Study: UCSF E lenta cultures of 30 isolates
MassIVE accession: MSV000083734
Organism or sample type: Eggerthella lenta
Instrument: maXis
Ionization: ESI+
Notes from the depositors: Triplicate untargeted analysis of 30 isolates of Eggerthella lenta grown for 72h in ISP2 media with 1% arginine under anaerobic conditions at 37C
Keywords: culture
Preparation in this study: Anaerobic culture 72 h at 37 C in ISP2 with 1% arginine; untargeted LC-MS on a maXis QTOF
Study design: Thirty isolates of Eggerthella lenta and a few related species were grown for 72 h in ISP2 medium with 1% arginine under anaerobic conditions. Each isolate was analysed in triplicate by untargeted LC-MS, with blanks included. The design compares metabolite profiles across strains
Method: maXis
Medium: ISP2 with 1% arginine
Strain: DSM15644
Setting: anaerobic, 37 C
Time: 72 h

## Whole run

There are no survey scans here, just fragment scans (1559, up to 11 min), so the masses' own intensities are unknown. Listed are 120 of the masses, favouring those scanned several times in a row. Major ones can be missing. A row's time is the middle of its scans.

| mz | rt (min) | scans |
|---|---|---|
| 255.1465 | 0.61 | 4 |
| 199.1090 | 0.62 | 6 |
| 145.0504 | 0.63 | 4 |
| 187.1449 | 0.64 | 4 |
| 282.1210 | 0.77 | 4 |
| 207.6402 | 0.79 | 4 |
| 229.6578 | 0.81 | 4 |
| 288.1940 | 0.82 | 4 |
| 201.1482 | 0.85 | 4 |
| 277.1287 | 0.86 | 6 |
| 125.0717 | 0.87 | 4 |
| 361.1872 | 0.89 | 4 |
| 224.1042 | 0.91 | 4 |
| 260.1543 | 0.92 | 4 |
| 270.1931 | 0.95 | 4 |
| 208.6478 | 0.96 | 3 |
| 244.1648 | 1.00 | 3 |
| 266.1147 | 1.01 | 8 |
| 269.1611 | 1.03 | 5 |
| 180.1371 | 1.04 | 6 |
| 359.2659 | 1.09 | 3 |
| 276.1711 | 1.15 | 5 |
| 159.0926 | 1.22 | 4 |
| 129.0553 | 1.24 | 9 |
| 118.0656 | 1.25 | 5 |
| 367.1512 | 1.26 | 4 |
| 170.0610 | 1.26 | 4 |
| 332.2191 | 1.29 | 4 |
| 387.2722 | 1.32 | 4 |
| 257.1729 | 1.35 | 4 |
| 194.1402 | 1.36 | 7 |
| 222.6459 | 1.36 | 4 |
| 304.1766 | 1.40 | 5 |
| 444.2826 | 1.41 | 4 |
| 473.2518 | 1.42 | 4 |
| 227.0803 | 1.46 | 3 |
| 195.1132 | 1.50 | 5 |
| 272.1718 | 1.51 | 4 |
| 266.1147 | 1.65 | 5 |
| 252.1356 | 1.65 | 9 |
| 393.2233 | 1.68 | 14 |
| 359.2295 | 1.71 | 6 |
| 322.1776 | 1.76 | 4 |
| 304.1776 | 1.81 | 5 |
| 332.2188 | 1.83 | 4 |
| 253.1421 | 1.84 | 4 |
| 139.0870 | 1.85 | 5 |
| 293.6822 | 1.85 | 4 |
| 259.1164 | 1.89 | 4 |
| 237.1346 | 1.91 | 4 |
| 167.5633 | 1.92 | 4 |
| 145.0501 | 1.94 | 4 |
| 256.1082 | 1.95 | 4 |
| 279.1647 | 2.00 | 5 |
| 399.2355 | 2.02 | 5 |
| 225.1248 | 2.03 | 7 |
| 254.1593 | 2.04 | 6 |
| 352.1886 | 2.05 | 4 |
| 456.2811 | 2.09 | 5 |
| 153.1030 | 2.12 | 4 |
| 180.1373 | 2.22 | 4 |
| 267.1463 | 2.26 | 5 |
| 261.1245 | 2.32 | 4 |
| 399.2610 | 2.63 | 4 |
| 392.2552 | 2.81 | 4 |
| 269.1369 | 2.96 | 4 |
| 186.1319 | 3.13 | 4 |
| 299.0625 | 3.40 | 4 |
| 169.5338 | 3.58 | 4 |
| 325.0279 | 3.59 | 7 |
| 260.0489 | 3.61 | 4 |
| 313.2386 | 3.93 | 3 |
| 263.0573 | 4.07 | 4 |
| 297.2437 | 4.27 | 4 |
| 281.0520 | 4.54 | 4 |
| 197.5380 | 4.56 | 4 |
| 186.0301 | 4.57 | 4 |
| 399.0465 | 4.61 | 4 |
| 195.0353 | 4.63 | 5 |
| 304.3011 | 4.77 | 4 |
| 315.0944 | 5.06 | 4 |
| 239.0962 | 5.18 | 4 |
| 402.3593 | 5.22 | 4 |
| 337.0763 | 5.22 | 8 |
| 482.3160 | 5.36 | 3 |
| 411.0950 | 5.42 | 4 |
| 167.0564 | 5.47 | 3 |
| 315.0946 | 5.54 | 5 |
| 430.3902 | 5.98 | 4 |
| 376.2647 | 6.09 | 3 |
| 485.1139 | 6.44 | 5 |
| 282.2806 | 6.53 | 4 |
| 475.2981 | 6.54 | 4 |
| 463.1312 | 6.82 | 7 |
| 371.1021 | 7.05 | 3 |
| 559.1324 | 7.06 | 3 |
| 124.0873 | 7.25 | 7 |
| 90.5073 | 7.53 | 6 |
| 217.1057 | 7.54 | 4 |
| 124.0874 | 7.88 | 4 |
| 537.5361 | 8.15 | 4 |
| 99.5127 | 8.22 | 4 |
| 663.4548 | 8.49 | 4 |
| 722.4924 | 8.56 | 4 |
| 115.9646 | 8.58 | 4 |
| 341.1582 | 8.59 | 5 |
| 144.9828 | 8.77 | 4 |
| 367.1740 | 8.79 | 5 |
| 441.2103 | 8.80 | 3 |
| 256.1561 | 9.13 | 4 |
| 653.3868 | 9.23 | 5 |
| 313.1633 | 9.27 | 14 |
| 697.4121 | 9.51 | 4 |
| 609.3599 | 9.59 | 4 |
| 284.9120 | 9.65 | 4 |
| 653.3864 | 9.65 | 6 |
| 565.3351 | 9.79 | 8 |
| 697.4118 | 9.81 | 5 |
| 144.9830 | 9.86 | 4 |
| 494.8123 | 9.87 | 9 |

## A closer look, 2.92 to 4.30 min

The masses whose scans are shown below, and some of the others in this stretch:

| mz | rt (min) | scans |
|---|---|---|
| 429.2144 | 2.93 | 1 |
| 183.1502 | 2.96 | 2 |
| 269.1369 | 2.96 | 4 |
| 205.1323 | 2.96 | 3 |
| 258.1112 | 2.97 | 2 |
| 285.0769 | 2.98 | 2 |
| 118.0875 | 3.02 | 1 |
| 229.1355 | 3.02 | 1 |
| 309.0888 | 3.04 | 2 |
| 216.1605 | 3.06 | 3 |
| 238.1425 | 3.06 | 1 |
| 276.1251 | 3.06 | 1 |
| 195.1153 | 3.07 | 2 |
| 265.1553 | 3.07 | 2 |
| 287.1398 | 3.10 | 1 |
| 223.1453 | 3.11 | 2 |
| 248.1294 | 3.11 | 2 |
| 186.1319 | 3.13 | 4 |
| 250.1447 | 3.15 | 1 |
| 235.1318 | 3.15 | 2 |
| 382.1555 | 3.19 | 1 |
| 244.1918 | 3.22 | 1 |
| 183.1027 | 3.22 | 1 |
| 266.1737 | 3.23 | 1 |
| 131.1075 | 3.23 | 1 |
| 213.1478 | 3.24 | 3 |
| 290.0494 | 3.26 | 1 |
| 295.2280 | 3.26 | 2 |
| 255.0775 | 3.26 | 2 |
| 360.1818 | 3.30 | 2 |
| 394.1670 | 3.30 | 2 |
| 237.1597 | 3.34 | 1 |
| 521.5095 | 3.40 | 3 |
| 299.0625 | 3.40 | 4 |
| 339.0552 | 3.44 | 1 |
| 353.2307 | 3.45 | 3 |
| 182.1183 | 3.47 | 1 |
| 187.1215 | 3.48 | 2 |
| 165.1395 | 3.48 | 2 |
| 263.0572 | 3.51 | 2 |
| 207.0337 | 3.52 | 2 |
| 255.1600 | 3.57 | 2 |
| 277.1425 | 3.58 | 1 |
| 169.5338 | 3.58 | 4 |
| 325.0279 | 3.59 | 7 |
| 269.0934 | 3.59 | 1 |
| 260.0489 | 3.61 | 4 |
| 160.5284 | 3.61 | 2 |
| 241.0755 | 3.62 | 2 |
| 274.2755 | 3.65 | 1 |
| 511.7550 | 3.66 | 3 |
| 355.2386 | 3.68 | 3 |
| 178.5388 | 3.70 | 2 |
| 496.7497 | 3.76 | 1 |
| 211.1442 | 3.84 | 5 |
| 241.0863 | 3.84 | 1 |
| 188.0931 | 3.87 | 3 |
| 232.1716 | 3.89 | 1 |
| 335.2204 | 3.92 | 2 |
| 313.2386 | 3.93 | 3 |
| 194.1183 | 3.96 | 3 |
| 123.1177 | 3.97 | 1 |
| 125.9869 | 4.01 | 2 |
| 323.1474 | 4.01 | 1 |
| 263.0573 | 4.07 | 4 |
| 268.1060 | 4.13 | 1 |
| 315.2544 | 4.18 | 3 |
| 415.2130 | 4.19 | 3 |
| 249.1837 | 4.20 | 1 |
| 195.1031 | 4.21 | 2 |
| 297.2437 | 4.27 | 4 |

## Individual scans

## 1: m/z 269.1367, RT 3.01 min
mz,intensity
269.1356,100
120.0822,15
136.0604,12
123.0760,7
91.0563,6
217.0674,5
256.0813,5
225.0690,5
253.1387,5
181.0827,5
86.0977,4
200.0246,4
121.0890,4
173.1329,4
Not annotated.

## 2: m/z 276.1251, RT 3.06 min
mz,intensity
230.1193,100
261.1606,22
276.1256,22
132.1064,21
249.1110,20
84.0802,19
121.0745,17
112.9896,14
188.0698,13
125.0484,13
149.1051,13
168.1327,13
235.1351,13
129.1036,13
Neutral losses: CH2O2 to 230.1193. Ion formula probably C15H18NO4+. A better scan would help confirm this.

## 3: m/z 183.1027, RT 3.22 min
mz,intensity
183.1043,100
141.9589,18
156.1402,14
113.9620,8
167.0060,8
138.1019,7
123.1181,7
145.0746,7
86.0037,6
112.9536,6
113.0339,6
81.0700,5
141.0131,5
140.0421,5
Small ions: 81.0700 C6H9+.

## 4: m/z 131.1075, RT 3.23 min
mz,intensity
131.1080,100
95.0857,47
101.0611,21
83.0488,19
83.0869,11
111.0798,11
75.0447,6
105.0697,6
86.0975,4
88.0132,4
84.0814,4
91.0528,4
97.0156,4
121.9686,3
Neutral losses: 2 H2O to 95.0857, C4H8 to 75.0447. Likely formula C7H14O2 ([M+H]+, ion C7H15O2+). A better scan would help confirm this. Estimated probability 0.81.
Possible structures for C7H14O2 [M+H]+ (probability):
  2-methylbutyl acetate, CCC(C)COC(C)=O, p=0.31
  2,5-dimethyloxan-4-ol, CC1CC(O)C(C)CO1, p=0.07
  2-(2-hydroxypropan-2-yl)-1-methylcyclopropan-1-ol, CC(C)(O)C1CC1(C)O, p=0.06
  other, p=0.56

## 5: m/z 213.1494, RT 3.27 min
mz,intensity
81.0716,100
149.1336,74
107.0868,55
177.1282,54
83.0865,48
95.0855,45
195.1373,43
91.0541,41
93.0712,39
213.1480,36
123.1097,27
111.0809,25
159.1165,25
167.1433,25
Neutral losses: 2 H2O to 177.1282, CH2O2 to 167.1433, 3 H2O to 159.1165, CH2O2 + H2O to 149.1336. Assigned ions: 195.1373 C12H19O2+, 177.1282 C12H17O+, 149.1336 C11H17+, 95.0855 C7H11+, 91.0541 C7H7+, 83.0865 C6H11+. Composition C12H21O3+; not identified further.

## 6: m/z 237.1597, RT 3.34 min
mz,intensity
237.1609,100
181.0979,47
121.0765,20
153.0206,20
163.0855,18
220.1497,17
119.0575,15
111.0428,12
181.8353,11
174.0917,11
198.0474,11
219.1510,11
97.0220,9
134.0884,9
Neutral losses: C4H8 to 181.0979. Ion formula probably C13H21N2O2+.

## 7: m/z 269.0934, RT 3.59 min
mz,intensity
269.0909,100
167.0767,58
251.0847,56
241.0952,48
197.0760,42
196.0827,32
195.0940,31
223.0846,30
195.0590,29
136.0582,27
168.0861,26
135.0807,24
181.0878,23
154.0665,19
Ion formula probably C15H13N2O3+. A better scan would help confirm this.

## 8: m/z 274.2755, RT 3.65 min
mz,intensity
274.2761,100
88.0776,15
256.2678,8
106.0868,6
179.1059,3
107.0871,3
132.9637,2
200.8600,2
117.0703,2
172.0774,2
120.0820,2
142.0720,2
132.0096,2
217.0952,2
Ion formula probably C16H36NO2+.

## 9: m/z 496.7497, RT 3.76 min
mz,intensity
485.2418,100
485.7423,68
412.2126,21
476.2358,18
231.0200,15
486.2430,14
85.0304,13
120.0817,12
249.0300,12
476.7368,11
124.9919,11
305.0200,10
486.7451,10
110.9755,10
Small ions: 120.0817 C8H10N+.

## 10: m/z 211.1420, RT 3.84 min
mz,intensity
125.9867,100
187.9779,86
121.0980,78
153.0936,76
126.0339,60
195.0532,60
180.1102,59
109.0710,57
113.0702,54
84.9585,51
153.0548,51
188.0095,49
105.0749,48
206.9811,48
No annotation.

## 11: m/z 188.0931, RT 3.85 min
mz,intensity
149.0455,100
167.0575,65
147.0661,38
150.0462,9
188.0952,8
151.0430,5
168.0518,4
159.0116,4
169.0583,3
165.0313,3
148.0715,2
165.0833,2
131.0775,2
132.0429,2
Likely siloxane background ion. Estimated probability 0.95.

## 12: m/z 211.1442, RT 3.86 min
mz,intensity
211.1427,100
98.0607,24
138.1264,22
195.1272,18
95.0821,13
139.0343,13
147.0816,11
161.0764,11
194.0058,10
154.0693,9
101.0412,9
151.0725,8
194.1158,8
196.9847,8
Small ions: 98.0607 C5H8NO+.

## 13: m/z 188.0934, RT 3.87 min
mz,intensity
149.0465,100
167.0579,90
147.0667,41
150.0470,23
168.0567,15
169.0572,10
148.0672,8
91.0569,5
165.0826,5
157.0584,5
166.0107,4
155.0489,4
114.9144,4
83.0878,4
Likely siloxane background ion. Estimated probability 0.95.

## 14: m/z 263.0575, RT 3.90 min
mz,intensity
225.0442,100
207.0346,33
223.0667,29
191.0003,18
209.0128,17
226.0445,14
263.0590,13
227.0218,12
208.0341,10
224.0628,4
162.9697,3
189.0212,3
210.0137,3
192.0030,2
Likely siloxane background ion. Estimated probability 0.95.

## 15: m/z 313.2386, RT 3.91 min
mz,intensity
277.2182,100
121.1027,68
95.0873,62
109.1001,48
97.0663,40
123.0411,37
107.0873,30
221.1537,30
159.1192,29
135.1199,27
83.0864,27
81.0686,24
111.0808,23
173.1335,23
Neutral losses: 2 H2O to 277.2182. Composition C18H33O4+; not identified further. A better scan would help confirm this. Much of the strong signal is not assigned to this ion.

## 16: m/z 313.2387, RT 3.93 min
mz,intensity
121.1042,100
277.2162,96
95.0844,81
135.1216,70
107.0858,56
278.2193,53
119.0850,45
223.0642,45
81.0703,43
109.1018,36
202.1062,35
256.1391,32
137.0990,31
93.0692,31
Neutral losses: 2 H2O to 277.2162. Small ions: 109.1018 C8H13+, 107.0858 C8H11+, 93.0692 C7H9+, 81.0703 C6H9+.

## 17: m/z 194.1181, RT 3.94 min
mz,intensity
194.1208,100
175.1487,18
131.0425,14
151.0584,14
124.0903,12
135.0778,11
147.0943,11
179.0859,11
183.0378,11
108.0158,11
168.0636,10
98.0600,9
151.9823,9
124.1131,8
Small ions: 124.1131 C8H14N+.

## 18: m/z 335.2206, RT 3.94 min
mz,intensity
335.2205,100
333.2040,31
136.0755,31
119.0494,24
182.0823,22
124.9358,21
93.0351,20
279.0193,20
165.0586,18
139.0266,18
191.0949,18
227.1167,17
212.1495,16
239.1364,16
Ion formula probably C20H31O4+. A better scan would help confirm this. Much of the strong signal is not assigned to this ion.

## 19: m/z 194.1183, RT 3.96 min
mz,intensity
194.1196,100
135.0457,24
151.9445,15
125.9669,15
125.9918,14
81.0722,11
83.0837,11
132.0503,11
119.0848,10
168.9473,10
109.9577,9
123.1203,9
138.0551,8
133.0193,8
Neutral losses: C4H8 to 138.0551, C3H9N to 135.0457.

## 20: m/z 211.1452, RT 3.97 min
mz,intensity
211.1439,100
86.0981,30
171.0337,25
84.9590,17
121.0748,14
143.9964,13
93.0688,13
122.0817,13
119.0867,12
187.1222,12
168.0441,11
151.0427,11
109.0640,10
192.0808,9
Ion formula probably C11H19N2O2+. A better scan would help confirm this.

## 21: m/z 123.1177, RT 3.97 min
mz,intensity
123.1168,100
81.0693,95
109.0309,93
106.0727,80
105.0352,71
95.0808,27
Ion formula probably C9H15+. A better scan would help confirm this.

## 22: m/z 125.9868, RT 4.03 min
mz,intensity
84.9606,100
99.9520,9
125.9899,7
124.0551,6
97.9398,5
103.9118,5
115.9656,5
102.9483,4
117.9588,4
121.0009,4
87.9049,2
Likely inorganic or metal-containing ion. Estimated probability 0.65.

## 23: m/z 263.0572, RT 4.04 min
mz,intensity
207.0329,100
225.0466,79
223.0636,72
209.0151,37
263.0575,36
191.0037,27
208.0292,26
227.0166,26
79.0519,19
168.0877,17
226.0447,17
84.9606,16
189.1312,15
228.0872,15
Likely siloxane background ion. A better scan would help confirm this. Estimated probability 0.93.

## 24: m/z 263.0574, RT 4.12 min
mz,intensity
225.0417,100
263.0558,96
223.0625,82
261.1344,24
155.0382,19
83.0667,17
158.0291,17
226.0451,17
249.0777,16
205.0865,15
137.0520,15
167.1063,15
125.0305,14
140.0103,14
Likely siloxane background ion. A better scan would help confirm this. Estimated probability 0.93.

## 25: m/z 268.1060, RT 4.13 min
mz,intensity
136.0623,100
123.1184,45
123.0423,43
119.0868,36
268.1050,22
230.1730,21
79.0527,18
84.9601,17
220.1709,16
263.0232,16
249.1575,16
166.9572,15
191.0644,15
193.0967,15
Neutral losses: C5H8O4 to 136.0623.

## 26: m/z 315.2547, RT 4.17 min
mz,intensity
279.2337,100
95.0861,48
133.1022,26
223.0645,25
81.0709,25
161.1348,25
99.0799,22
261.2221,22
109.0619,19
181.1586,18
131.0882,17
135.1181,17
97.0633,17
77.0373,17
Neutral losses: 2 H2O to 279.2337, 3 H2O to 261.2221. Ion formula probably C18H35O4+.

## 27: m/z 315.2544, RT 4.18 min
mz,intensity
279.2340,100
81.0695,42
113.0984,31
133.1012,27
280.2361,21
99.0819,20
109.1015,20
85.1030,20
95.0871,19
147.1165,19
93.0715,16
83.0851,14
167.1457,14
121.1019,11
Neutral losses: 2 H2O to 279.2340. Ion formula probably C18H35O4+. Estimated probability 0.79.

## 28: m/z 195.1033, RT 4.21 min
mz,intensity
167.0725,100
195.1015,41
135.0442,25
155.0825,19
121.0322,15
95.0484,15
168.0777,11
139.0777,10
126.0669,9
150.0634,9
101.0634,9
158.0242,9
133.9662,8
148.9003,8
Neutral losses: C2H4 to 167.0725. Composition C11H15O3+; not identified further. A better scan would help confirm this. Much of the strong signal is not assigned to this ion.

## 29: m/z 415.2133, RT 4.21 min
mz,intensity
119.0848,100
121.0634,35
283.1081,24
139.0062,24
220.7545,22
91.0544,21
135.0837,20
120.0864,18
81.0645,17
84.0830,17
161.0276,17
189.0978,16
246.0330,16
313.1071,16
Composition C24H31O6+; not identified further. A better scan would help confirm this. Much of the strong signal is not assigned to this ion.

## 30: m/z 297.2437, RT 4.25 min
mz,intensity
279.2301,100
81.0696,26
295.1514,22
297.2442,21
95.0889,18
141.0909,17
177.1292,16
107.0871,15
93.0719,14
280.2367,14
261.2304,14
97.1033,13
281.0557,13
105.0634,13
Assigned product ions: 141.0909 C8H13O2+, 81.0696 C6H9+. Composition C18H33O3+; not identified further.

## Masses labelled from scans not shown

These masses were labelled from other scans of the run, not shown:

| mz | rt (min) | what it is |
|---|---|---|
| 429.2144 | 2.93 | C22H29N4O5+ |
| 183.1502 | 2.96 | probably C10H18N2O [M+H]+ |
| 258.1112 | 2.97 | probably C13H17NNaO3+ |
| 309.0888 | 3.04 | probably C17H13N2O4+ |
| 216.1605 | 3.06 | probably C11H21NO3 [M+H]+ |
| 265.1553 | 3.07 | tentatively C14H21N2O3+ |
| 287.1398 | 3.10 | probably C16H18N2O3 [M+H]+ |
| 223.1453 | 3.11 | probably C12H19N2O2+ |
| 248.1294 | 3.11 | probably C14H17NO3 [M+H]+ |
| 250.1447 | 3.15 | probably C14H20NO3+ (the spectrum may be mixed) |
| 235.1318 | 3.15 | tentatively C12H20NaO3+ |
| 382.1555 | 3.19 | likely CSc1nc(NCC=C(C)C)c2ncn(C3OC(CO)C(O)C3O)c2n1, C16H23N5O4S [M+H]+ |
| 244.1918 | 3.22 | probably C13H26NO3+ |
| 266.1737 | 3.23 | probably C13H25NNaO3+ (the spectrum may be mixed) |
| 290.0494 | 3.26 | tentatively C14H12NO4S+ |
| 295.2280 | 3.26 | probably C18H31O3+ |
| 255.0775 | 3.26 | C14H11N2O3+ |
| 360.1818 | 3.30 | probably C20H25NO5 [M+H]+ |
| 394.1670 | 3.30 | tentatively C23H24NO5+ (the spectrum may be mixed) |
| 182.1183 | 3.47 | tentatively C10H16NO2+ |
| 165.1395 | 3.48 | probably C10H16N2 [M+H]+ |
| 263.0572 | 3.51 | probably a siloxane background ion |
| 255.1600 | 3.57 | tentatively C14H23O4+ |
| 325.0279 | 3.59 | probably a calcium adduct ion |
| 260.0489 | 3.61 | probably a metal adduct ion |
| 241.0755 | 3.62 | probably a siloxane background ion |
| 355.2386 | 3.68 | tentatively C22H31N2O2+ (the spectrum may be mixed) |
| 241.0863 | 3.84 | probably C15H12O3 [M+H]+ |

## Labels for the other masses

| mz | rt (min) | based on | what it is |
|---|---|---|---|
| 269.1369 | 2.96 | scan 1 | unlabelled |
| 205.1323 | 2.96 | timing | probably [M+Na]+ of the molecule that gives 183.1502 (C10H18N2O) |
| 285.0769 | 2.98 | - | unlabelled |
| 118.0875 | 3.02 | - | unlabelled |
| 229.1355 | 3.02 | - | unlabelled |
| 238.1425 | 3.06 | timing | probably [M+Na]+ of the molecule that gives 216.1605 (C11H21NO3) |
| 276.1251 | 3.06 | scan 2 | tentatively C15H18NO4+ |
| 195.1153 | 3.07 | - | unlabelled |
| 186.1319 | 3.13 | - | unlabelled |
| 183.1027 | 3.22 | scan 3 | unlabelled |
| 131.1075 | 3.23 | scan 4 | probably C7H14O2 [M+H]+ |
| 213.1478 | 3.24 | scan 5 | probably C12H21O3+ |
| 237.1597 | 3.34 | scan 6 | tentatively C13H21N2O2+ |
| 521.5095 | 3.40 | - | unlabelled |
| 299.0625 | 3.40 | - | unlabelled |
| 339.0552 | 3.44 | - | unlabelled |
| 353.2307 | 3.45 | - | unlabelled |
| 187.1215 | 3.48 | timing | probably [M+Na]+ of the molecule that gives 165.1395 (C10H16N2) |
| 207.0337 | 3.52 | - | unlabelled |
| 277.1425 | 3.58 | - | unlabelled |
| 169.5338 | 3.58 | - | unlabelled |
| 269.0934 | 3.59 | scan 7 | tentatively C15H13N2O3+ |
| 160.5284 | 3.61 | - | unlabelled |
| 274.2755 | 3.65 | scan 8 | tentatively C16H36NO2+ |
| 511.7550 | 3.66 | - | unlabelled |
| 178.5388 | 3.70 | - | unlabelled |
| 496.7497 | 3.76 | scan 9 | unlabelled |
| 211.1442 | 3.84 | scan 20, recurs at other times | tentatively C11H19N2O2+ (perhaps background, or a peak's tail) |
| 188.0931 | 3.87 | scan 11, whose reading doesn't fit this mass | unlabelled |
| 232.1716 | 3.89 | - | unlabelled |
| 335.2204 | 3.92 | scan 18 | tentatively C20H31O4+ (the spectrum may be mixed) |
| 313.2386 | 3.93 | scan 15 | probably C18H33O4+ (the spectrum may be mixed) |
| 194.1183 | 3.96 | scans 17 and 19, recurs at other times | unlabelled (perhaps background, or a peak's tail) |
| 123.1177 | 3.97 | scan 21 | tentatively C9H15+ |
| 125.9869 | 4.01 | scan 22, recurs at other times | probably an inorganic or metal-containing ion (perhaps background, or a peak's tail) |
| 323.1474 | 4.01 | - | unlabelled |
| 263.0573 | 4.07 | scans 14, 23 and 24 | probably a siloxane background ion |
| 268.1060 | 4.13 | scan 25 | unlabelled |
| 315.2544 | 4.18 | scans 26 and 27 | tentatively C18H35O4+ |
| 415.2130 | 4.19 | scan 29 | probably C24H31O6+ (the spectrum may be mixed) |
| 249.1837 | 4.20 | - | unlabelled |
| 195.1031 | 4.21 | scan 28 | probably C11H15O3+ (the spectrum may be mixed) |
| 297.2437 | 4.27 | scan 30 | probably C18H33O3+ |

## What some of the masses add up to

- At 2.96 min, 2 masses probably come from one molecule, C10H18N2O: 183.1502 [M+H]+ and 205.1323 [M+Na]+.
- At 3.06 min, 2 masses probably come from one molecule, C11H21NO3: 216.1605 [M+H]+ and 238.1425 [M+Na]+.
- At 3.48 min, 2 masses probably come from one molecule, C10H16N2: 165.1395 [M+H]+ and 187.1215 [M+Na]+.